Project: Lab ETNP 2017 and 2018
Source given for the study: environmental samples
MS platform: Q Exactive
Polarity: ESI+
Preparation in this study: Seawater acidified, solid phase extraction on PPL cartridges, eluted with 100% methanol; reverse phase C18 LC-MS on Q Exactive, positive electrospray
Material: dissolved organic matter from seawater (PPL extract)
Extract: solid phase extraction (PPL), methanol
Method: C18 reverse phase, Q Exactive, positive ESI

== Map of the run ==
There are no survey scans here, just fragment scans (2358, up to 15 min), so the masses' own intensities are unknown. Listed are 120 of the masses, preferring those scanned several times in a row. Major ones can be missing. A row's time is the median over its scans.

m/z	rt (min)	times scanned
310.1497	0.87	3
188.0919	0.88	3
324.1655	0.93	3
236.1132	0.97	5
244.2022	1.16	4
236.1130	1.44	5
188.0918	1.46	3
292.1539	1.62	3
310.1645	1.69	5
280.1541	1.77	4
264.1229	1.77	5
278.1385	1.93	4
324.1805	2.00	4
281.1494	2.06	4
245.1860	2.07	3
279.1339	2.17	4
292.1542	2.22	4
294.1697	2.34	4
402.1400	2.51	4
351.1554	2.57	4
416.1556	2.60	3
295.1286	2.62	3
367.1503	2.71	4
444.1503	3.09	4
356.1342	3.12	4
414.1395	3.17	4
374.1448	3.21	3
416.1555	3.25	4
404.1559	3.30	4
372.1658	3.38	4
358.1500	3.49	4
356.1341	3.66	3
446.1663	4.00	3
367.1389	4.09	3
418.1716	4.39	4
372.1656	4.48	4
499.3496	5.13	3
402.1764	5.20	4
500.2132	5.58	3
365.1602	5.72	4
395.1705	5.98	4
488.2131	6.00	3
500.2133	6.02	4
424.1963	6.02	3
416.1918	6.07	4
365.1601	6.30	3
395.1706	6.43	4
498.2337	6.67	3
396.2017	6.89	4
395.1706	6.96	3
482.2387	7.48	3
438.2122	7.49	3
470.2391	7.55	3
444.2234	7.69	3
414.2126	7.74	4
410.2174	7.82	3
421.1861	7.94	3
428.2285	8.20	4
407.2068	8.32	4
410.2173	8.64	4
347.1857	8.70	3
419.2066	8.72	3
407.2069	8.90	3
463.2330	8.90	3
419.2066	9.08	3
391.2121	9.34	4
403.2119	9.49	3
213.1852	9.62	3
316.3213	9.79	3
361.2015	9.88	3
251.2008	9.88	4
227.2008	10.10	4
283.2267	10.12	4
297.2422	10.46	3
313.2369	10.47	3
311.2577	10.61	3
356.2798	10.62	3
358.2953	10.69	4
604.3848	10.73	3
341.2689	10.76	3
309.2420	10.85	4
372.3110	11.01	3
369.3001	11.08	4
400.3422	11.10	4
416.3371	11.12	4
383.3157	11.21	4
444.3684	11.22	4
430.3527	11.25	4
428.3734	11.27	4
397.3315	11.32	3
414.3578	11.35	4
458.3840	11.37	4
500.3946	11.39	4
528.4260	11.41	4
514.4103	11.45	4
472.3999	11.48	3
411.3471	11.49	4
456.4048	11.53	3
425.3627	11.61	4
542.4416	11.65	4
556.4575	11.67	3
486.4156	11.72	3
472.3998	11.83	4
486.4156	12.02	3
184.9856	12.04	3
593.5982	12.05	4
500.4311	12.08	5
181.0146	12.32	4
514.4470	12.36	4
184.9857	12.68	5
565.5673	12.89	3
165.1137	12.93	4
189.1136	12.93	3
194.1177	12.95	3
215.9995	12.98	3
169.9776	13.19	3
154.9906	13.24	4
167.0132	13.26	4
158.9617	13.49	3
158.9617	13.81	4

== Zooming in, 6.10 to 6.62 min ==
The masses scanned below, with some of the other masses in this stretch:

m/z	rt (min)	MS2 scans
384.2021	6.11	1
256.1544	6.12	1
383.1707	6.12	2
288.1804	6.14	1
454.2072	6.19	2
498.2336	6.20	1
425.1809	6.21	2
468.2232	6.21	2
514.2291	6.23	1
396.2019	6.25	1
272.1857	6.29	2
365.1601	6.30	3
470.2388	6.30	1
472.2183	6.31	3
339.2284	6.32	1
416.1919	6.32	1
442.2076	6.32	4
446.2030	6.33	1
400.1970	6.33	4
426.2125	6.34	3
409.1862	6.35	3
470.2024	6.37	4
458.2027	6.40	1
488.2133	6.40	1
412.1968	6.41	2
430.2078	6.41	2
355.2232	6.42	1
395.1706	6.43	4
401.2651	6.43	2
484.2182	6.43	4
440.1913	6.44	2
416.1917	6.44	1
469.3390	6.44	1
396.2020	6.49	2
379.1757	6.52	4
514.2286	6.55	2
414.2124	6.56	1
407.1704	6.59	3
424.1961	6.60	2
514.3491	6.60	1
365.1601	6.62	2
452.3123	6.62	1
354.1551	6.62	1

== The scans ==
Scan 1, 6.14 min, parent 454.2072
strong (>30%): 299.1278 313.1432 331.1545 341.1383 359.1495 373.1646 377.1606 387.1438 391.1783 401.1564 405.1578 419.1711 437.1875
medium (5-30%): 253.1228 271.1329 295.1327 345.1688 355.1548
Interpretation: Likely formula C22H28O9 ([M+NH4]+, ion C22H32NO9+). Class: Prenol lipids.
Annotated peaks:
419.1711 = C22H27O8+ loss of H2O + NH3
387.1438 = C21H23O7+
377.1606 = C20H25O7+ loss of C2H7NO2
373.1646 = C21H25O6+
359.1495 = C20H23O6+
355.1548 = C21H23O5+
345.1688 = C20H25O5+
341.1383 = C20H21O5+
331.1545 = C19H23O5+
313.1432 = C19H21O4+
295.1327 = C19H19O3+
271.1329 = C17H19O3+

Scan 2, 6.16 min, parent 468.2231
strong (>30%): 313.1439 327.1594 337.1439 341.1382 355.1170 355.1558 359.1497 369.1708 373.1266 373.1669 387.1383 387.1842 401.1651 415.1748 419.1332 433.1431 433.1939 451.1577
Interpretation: Likely formula C23H30O9 ([M+NH4]+, ion C23H34NO9+).

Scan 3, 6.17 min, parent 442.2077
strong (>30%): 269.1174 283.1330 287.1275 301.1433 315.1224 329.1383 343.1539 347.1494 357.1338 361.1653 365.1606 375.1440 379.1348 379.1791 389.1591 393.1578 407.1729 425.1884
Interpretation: Likely formula C21H28O9 ([M+NH4]+, ion C21H32NO9+).
Annotated peaks:
389.1591 = C21H25O7+ loss of 2 H2O + NH3
375.1440 = C20H23O7+
365.1606 = C19H25O7+ loss of C2H7NO2
361.1653 = C20H25O6+
357.1338 = C20H21O6+
347.1494 = C19H23O6+
343.1539 = C20H23O5+
329.1383 = C19H21O5+
315.1224 = C18H19O5+
301.1433 = C18H21O4+
283.1330 = C18H19O3+

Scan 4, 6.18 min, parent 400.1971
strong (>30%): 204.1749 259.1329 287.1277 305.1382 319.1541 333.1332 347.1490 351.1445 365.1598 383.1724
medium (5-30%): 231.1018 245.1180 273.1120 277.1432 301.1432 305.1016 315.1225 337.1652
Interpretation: Composition C19H30NO8+; not identified further.
Annotated peaks:
383.1724 = C19H27O8+ loss of NH3
365.1598 = C19H25O7+ loss of H2O + NH3
351.1445 = C18H23O7+
347.1490 = C19H23O6+ loss of 2 H2O + NH3
337.1652 = C18H25O6+ loss of CH5NO2
333.1332 = C18H21O6+
319.1541 = C18H23O5+
315.1225 = C18H19O5+
305.1382 = C17H21O5+
305.1016 = C16H17O6+
301.1432 = C18H21O4+
287.1277 = C17H19O4+
277.1432 = C16H21O4+
273.1120 = C16H17O4+
259.1329 = C16H19O3+
204.1749 = C14H22N+

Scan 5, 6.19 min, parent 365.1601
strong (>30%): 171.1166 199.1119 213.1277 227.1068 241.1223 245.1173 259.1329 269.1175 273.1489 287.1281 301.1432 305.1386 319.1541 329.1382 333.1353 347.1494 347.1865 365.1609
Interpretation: Likely formula C19H24O7 ([M+H]+, ion C19H25O7+).
Annotated peaks:
365.1609 = precursor
347.1494 = C19H23O6+ loss of H2O
333.1353 = C18H21O6+ loss of CH4O
329.1382 = C19H21O5+ loss of 2 H2O
319.1541 = C18H23O5+ loss of CH2O2
305.1386 = C17H21O5+ loss of C2H4O2
301.1432 = C18H21O4+ loss of CH2O2 + H2O
287.1281 = C17H19O4+ loss of C2H6O3
273.1489 = C17H21O3+ loss of C2H4O4
269.1175 = C17H17O3+
259.1329 = C16H19O3+
245.1173 = C15H17O3+
241.1223 = C16H17O2+
227.1068 = C15H15O2+
213.1277 = C15H17O+
199.1119 = C14H15O+
171.1166 = C13H15+

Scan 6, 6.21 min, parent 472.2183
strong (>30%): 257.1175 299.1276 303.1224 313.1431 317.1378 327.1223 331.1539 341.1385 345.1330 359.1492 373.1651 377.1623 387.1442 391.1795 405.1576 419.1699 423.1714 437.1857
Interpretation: Composition C22H34NO10+; not identified further.

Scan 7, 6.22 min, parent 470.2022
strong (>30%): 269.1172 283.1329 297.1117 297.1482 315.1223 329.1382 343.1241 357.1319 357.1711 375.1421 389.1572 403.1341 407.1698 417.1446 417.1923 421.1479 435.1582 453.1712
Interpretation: Composition C22H32NO10+; not identified further.
Annotated peaks:
421.1479 = C21H25O9+
407.1698 = C21H27O8+ loss of CH5NO2
375.1421 = C20H23O7+
357.1711 = C21H25O5+
357.1319 = C20H21O6+
329.1382 = C19H21O5+
297.1482 = C19H21O3+

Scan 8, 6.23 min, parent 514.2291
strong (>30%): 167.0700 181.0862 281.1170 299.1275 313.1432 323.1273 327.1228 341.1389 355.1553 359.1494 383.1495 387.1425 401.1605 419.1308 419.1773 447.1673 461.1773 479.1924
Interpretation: Ion formula probably C24H36NO11+.
Annotated peaks:
479.1924 = C24H31O10+ loss of H2O + NH3
447.1673 = C23H27O9+
419.1773 = C18H29NO10+•
401.1605 = C22H25O7+
387.1425 = C21H23O7+
383.1495 = C22H23O6+
355.1553 = C21H23O5+
281.1170 = C18H17O3+
181.0862 = C10H13O3+
167.0700 = C9H11O3+

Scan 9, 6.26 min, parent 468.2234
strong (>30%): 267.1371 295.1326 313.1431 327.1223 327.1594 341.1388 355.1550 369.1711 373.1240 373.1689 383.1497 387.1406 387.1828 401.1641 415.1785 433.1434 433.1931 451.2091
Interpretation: Composition C23H34NO9+; not identified further.

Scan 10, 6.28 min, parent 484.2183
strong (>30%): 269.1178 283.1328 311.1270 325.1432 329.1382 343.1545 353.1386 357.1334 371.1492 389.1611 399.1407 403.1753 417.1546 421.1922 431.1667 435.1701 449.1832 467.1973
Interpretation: Composition C23H34NO10+; not identified further.
Annotated peaks:
449.1832 = C23H29O9+ loss of H2O + NH3
421.1922 = C18H31NO10+•
417.1546 = C22H25O8+
403.1753 = C22H27O7+
389.1611 = C21H25O7+
371.1492 = C21H23O6+
357.1334 = C20H21O6+
353.1386 = C21H21O5+
343.1545 = C20H23O5+
325.1432 = C20H21O4+

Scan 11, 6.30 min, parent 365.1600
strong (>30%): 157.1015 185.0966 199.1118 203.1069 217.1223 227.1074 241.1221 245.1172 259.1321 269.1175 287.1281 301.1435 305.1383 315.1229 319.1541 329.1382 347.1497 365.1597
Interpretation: Composition C19H25O7+; not identified further.
Annotated peaks:
365.1597 = precursor
347.1497 = C19H23O6+ loss of H2O
329.1382 = C19H21O5+ loss of 2 H2O
319.1541 = C18H23O5+ loss of CH2O2
315.1229 = C18H19O5+
305.1383 = C17H21O5+ loss of C2H4O2
301.1435 = C18H21O4+ loss of CH2O2 + H2O
287.1281 = C17H19O4+ loss of C2H6O3
269.1175 = C17H17O3+
259.1321 = C16H19O3+
245.1172 = C15H17O3+
241.1221 = C16H17O2+
227.1074 = C15H15O2+
217.1223 = C14H17O2+
203.1069 = C13H15O2+
199.1118 = C14H15O+
185.0966 = C13H13O+
157.1015 = C12H13+

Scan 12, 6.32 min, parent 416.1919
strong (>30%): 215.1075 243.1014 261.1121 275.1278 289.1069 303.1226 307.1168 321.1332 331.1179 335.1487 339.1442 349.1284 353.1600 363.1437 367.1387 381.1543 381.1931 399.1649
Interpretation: Likely formula C19H26O9 ([M+NH4]+, ion C19H30NO9+).
Annotated peaks:
399.1649 = C19H27O9+ loss of NH3
381.1543 = C19H25O8+ loss of H2O + NH3
367.1387 = C18H23O8+
363.1437 = C19H23O7+ loss of 2 H2O + NH3
353.1600 = C18H25O7+ loss of CH5NO2
349.1284 = C18H21O7+
339.1442 = C17H23O7+ loss of C2H7NO2
335.1487 = C18H23O6+
331.1179 = C18H19O6+
321.1332 = C17H21O6+
307.1168 = C16H19O6+
303.1226 = C17H19O5+
289.1069 = C16H17O5+
275.1278 = C16H19O4+
215.1075 = C14H15O2+

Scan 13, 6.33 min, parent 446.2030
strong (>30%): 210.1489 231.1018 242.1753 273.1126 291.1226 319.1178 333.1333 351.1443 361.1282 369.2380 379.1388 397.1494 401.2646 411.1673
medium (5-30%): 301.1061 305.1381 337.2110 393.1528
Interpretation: Composition C20H32NO10+; not identified further.
Annotated peaks:
411.1673 = C20H27O9+ loss of H2O + NH3
397.1494 = C19H25O9+
393.1528 = C20H25O8+ loss of 2 H2O + NH3
379.1388 = C19H23O8+
361.1282 = C19H21O7+
351.1443 = C18H23O7+
333.1333 = C18H21O6+
319.1178 = C17H19O6+
305.1381 = C17H21O5+
301.1061 = C17H17O5+
242.1753 = C13H24NO3+
231.1018 = C14H15O3+
210.1489 = C12H20NO2+

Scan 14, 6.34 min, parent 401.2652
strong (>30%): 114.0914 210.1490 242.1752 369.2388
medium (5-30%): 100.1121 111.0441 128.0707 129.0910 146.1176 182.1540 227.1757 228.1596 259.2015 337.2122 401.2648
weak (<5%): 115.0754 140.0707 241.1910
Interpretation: Likely formula C20H36N2O6 ([M+H]+, ion C20H37N2O6+). Class: Fatty Acyls.
Structure candidates for C20H36N2O6 [M+H]+, most likely first:
COC(=O)CCCCC(=O)NCCCCCCNC(=O)CCCCC(=O)OC (0.24)
O=C(O)CCCCCC(=O)NCCCCCCNC(=O)CCCCCC(=O)O (0.03)
none of these (0.73)
Annotated peaks:
401.2648 = precursor
369.2388 = C19H33N2O5+ loss of CH4O
337.2122 = C18H29N2O4+
259.2015 = C13H27N2O3+
242.1752 = C13H24NO3+
241.1910 = C13H25N2O2+
228.1596 = C12H22NO3+
227.1757 = C12H23N2O2+
210.1490 = C12H20NO2+
182.1540 = C11H20NO+
146.1176 = C7H16NO2+
129.0910 = C7H13O2+
128.0707 = C6H10NO2+
114.0914 = C6H12NO+
111.0441 = C6H7O2+
100.1121 = C6H14N+

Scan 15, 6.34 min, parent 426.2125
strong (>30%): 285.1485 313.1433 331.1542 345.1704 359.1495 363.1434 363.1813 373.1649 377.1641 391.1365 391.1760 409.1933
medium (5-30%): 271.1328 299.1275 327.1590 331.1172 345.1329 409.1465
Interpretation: Likely formula C21H28O8 ([M+NH4]+, ion C21H32NO8+).
Annotated peaks:
391.1760 = C21H27O7+ loss of H2O + NH3
373.1649 = C21H25O6+ loss of 2 H2O + NH3
363.1813 = C20H27O6+ loss of CH5NO2
363.1434 = C19H23O7+
359.1495 = C20H23O6+
345.1704 = C20H25O5+
345.1329 = C19H21O6+
331.1542 = C19H23O5+
331.1172 = C18H19O6+
327.1590 = C20H23O4+
313.1433 = C19H21O4+
299.1275 = C18H19O4+
285.1485 = C18H21O3+

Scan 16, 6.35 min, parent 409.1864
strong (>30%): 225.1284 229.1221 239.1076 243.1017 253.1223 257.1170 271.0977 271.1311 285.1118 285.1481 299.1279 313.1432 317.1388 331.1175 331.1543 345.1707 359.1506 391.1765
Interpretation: Likely formula C21H28O8 ([M+H]+, ion C21H29O8+).
Annotated peaks:
391.1765 = C21H27O7+ loss of H2O
359.1506 = C20H23O6+
345.1707 = C20H25O5+ loss of CH2O2 + H2O
331.1543 = C19H23O5+ loss of C2H6O3
331.1175 = C18H19O6+
317.1388 = C18H21O5+ loss of C3H8O3
313.1432 = C19H21O4+
299.1279 = C18H19O4+
285.1481 = C18H21O3+
257.1170 = C16H17O3+
243.1017 = C15H15O3+
229.1221 = C15H17O2+
225.1284 = C16H17O+

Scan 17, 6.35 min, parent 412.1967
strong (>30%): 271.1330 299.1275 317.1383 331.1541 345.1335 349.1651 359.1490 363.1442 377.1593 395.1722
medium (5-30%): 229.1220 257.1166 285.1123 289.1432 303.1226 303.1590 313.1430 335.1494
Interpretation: Likely formula C20H26O8 ([M+NH4]+, ion C20H30NO8+).
Annotated peaks:
395.1722 = C20H27O8+ loss of NH3
377.1593 = C20H25O7+ loss of H2O + NH3
363.1442 = C19H23O7+
359.1490 = C20H23O6+ loss of 2 H2O + NH3
349.1651 = C19H25O6+ loss of CH5NO2
345.1335 = C19H21O6+
335.1494 = C18H23O6+ loss of C2H7NO2
331.1541 = C19H23O5+
317.1383 = C18H21O5+
313.1430 = C19H21O4+
303.1590 = C18H23O4+
303.1226 = C17H19O5+
299.1275 = C18H19O4+
289.1432 = C17H21O4+
285.1123 = C17H17O4+
271.1330 = C17H19O3+
229.1220 = C15H17O2+

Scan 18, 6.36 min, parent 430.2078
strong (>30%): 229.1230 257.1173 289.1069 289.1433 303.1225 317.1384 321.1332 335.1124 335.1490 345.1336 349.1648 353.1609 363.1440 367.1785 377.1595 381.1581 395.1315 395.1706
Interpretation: Likely formula C20H28O9 ([M+NH4]+, ion C20H32NO9+).
Annotated peaks:
395.1706 = C20H27O8+ loss of H2O + NH3
377.1595 = C20H25O7+ loss of 2 H2O + NH3
363.1440 = C19H23O7+
353.1609 = C18H25O7+ loss of C2H7NO2
349.1648 = C19H25O6+
345.1336 = C19H21O6+
335.1490 = C18H23O6+
335.1124 = C17H19O7+
321.1332 = C17H21O6+
317.1384 = C18H21O5+
303.1225 = C17H19O5+
289.1433 = C17H21O4+
229.1230 = C15H17O2+

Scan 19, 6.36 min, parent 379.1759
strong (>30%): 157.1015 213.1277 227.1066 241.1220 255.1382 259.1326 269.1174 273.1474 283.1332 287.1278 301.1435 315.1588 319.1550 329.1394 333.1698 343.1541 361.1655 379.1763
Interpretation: Composition C20H27O7+; not identified further.
Annotated peaks:
379.1763 = precursor
361.1655 = C20H25O6+ loss of H2O
343.1541 = C20H23O5+ loss of 2 H2O
333.1698 = C19H25O5+ loss of CH2O2
329.1394 = C19H21O5+
319.1550 = C18H23O5+ loss of C2H4O2
315.1588 = C19H23O4+ loss of CH2O2 + H2O
301.1435 = C18H21O4+ loss of C2H6O3
287.1278 = C17H19O4+ loss of C3H8O3
283.1332 = C18H19O3+
273.1474 = C17H21O3+
269.1174 = C17H17O3+
259.1326 = C16H19O3+
255.1382 = C17H19O2+
241.1220 = C16H17O2+
227.1066 = C15H15O2+
213.1277 = C15H17O+
157.1015 = C12H13+

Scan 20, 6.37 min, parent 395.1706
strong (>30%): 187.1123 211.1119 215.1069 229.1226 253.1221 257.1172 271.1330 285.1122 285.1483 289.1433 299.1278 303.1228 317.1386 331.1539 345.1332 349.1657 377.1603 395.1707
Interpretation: Likely formula C20H26O8 ([M+H]+, ion C20H27O8+).
Annotated peaks:
395.1707 = precursor
377.1603 = C20H25O7+ loss of H2O
349.1657 = C19H25O6+ loss of CH2O2
345.1332 = C19H21O6+
331.1539 = C19H23O5+ loss of CH2O2 + H2O
317.1386 = C18H21O5+ loss of C2H6O3
303.1228 = C17H19O5+ loss of C3H8O3
299.1278 = C18H19O4+
289.1433 = C17H21O4+
285.1483 = C18H21O3+
285.1122 = C17H17O4+
271.1330 = C17H19O3+
257.1172 = C16H17O3+
253.1221 = C17H17O2+
229.1226 = C15H17O2+
215.1069 = C14H15O2+
211.1119 = C15H15O+
187.1123 = C13H15O+

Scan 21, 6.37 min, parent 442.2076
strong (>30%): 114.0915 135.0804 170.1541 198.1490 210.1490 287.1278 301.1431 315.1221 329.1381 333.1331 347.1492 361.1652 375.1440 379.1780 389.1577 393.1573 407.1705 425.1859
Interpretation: Composition C21H32NO9+; not identified further.
Annotated peaks:
407.1705 = C21H27O8+ loss of H2O + NH3
389.1577 = C21H25O7+ loss of 2 H2O + NH3
375.1440 = C20H23O7+
361.1652 = C20H25O6+
347.1492 = C19H23O6+
333.1331 = C18H21O6+
329.1381 = C19H21O5+
315.1221 = C18H19O5+
301.1431 = C18H21O4+
210.1490 = C12H20NO2+
198.1490 = C11H20NO2+
170.1541 = C10H20NO+
135.0804 = C9H11O+

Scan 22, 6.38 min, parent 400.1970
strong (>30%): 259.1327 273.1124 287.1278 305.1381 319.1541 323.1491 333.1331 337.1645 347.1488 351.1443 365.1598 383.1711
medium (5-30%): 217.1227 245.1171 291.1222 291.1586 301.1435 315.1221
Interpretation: Likely formula C19H26O8 ([M+NH4]+, ion C19H30NO8+).
Annotated peaks:
383.1711 = C19H27O8+ loss of NH3
365.1598 = C19H25O7+ loss of H2O + NH3
351.1443 = C18H23O7+
347.1488 = C19H23O6+ loss of 2 H2O + NH3
337.1645 = C18H25O6+ loss of CH5NO2
333.1331 = C18H21O6+
323.1491 = C17H23O6+ loss of C2H7NO2
319.1541 = C18H23O5+
315.1221 = C18H19O5+
305.1381 = C17H21O5+
301.1435 = C18H21O4+
291.1586 = C17H23O4+
291.1222 = C16H19O5+
287.1278 = C17H19O4+
273.1124 = C16H17O4+
259.1327 = C16H19O3+
217.1227 = C14H17O2+

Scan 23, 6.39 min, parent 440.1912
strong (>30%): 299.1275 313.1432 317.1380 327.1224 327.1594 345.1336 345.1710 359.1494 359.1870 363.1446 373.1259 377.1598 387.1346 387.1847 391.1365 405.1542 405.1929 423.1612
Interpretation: Likely formula C21H26O9 ([M+NH4]+, ion C21H30NO9+).
Annotated peaks:
405.1542 = C21H25O8+ loss of H2O + NH3
377.1598 = C20H25O7+ loss of CH5NO2
363.1446 = C19H23O7+ loss of C2H7NO2
359.1494 = C20H23O6+
345.1710 = C20H25O5+ loss of CH5NO4
345.1336 = C19H21O6+
327.1594 = C20H23O4+
327.1224 = C19H19O5+
317.1380 = C18H21O5+
313.1432 = C19H21O4+
299.1275 = C18H19O4+

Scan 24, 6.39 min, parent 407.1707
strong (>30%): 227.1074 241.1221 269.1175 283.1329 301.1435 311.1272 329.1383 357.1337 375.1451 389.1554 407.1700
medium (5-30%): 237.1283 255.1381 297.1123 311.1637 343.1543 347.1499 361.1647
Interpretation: Likely formula C21H26O8 ([M+H]+, ion C21H27O8+).
Annotated peaks:
407.1700 = precursor
375.1451 = C20H23O7+ loss of CH4O
361.1647 = C20H25O6+ loss of CH2O2
357.1337 = C20H21O6+
347.1499 = C19H23O6+ loss of C2H4O2
343.1543 = C20H23O5+ loss of CH2O2 + H2O
329.1383 = C19H21O5+ loss of C2H6O3
311.1637 = C20H23O3+ loss of CH4O5
311.1272 = C19H19O4+
301.1435 = C18H21O4+
297.1123 = C18H17O4+
283.1329 = C18H19O3+
269.1175 = C17H17O3+
255.1381 = C17H19O2+
241.1221 = C16H17O2+
237.1283 = C17H17O+
227.1074 = C15H15O2+

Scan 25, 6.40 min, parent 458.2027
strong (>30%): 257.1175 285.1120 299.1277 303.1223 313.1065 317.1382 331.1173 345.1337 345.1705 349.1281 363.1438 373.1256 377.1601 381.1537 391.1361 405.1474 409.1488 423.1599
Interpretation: Likely formula C21H28O10 ([M+NH4]+, ion C21H32NO10+).
Annotated peaks:
409.1488 = C20H25O9+
381.1537 = C19H25O8+ loss of C2H7NO2
377.1601 = C20H25O7+
363.1438 = C19H23O7+
349.1281 = C18H21O7+
345.1705 = C20H25O5+
345.1337 = C19H21O6+
331.1173 = C18H19O6+
317.1382 = C18H21O5+
313.1065 = C18H17O5+
299.1277 = C18H19O4+

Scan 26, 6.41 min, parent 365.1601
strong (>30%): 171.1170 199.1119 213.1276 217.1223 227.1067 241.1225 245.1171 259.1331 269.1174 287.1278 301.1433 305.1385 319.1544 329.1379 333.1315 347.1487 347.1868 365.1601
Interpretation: Composition C19H25O7+; not identified further.
Annotated peaks:
365.1601 = precursor
347.1487 = C19H23O6+ loss of H2O
333.1315 = C18H21O6+ loss of CH4O
329.1379 = C19H21O5+ loss of 2 H2O
319.1544 = C18H23O5+ loss of CH2O2
305.1385 = C17H21O5+ loss of C2H4O2
301.1433 = C18H21O4+ loss of CH2O2 + H2O
287.1278 = C17H19O4+ loss of C2H6O3
269.1174 = C17H17O3+
259.1331 = C16H19O3+
245.1171 = C15H17O3+
241.1225 = C16H17O2+
227.1067 = C15H15O2+
217.1223 = C14H17O2+
213.1276 = C15H17O+
199.1119 = C14H15O+
171.1170 = C13H15+

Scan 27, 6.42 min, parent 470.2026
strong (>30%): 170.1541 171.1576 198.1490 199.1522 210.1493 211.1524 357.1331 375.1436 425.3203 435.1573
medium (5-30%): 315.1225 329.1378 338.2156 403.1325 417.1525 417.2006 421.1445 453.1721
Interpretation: Composition C22H32NO10+; not identified further.
Annotated peaks:
417.2006 = C19H31NO9+•
417.1525 = C22H25O8+ loss of 2 H2O + NH3
375.1436 = C20H23O7+
357.1331 = C20H21O6+
329.1378 = C19H21O5+
210.1493 = C12H20NO2+
198.1490 = C11H20NO2+
170.1541 = C10H20NO+

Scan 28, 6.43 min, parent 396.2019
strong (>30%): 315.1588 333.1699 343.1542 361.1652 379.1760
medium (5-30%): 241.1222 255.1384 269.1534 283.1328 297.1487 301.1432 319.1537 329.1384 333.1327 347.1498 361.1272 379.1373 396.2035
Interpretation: Likely formula C20H26O7 ([M+NH4]+, ion C20H30NO7+).
Annotated peaks:
396.2035 = precursor
379.1760 = C20H27O7+ loss of NH3
361.1652 = C20H25O6+ loss of H2O + NH3
347.1498 = C19H23O6+
343.1542 = C20H23O5+ loss of 2 H2O + NH3
333.1699 = C19H25O5+ loss of CH5NO2
333.1327 = C18H21O6+
329.1384 = C19H21O5+
319.1537 = C18H23O5+ loss of C2H7NO2
315.1588 = C19H23O4+
301.1432 = C18H21O4+
297.1487 = C19H21O3+
283.1328 = C18H19O3+
269.1534 = C18H21O2+
255.1384 = C17H19O2+

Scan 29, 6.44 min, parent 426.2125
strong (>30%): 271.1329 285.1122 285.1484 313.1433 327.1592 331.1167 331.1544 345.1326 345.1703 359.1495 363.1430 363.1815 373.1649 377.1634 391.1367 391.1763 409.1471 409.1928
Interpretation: Likely formula C21H28O8 ([M+NH4]+, ion C21H32NO8+).
Annotated peaks:
391.1763 = C21H27O7+ loss of H2O + NH3
373.1649 = C21H25O6+ loss of 2 H2O + NH3
363.1815 = C20H27O6+ loss of CH5NO2
363.1430 = C19H23O7+
359.1495 = C20H23O6+
345.1703 = C20H25O5+
345.1326 = C19H21O6+
331.1544 = C19H23O5+
331.1167 = C18H19O6+
327.1592 = C20H23O4+
313.1433 = C19H21O4+
285.1484 = C18H21O3+

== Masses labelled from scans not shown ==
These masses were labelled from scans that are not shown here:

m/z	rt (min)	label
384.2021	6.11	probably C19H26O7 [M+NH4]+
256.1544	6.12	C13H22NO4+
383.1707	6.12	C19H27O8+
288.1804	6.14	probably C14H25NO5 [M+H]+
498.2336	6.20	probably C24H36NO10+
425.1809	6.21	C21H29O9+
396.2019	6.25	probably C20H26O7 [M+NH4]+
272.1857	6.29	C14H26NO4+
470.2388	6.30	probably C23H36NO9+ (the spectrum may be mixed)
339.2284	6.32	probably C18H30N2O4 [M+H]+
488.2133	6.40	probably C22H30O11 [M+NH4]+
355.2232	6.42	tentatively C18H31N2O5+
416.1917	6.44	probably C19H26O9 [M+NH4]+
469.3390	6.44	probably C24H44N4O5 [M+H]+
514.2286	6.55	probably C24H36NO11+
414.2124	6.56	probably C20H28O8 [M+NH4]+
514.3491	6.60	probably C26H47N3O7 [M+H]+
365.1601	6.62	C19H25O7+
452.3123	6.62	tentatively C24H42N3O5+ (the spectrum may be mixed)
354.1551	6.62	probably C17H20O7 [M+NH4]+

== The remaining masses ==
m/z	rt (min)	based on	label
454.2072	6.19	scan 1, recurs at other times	probably C22H28O9 [M+NH4]+ (perhaps background, or a peak's tail)
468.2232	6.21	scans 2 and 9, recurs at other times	probably C23H30O9 [M+NH4]+ (perhaps background, or a peak's tail)
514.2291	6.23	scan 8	tentatively C24H36NO11+
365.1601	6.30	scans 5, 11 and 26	probably C19H24O7 [M+H]+
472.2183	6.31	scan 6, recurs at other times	probably C22H34NO10+ (perhaps background, or a peak's tail)
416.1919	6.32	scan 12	probably C19H26O9 [M+NH4]+
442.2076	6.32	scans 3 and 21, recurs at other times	probably C21H28O9 [M+NH4]+ (perhaps background, or a peak's tail)
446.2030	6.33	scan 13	C20H32NO10+
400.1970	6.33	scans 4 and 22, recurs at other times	probably C19H26O8 [M+NH4]+ (perhaps background, or a peak's tail)
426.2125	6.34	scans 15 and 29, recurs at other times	probably C21H28O8 [M+NH4]+ (perhaps background, or a peak's tail)
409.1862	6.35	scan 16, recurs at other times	probably C21H28O8 [M+H]+ (perhaps background, or a peak's tail)
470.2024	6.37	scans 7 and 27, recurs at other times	C22H32NO10+ (perhaps background, or a peak's tail)
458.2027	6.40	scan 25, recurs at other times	probably C21H28O10 [M+NH4]+ (perhaps background, or a peak's tail)
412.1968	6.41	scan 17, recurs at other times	probably C20H26O8 [M+NH4]+ (perhaps background, or a peak's tail)
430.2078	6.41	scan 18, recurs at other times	probably C20H28O9 [M+NH4]+ (perhaps background, or a peak's tail)
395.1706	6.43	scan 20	probably C20H26O8 [M+H]+
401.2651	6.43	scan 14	probably C20H36N2O6 [M+H]+
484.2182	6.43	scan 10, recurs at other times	C23H34NO10+ (perhaps background, or a peak's tail)
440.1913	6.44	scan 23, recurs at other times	probably C21H26O9 [M+NH4]+ (perhaps background, or a peak's tail)
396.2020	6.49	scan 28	probably C20H26O7 [M+NH4]+
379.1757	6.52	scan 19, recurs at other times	C20H27O7+ (perhaps background, or a peak's tail)
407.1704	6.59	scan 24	probably C21H26O8 [M+H]+
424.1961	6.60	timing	probably [M+NH4]+ of the molecule that gives 407.1704 (C21H26O8)

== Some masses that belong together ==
- At 6.59 min, 2 masses probably come from one molecule, C21H26O8: 407.1704 [M+H]+ and 424.1961 [M+NH4]+.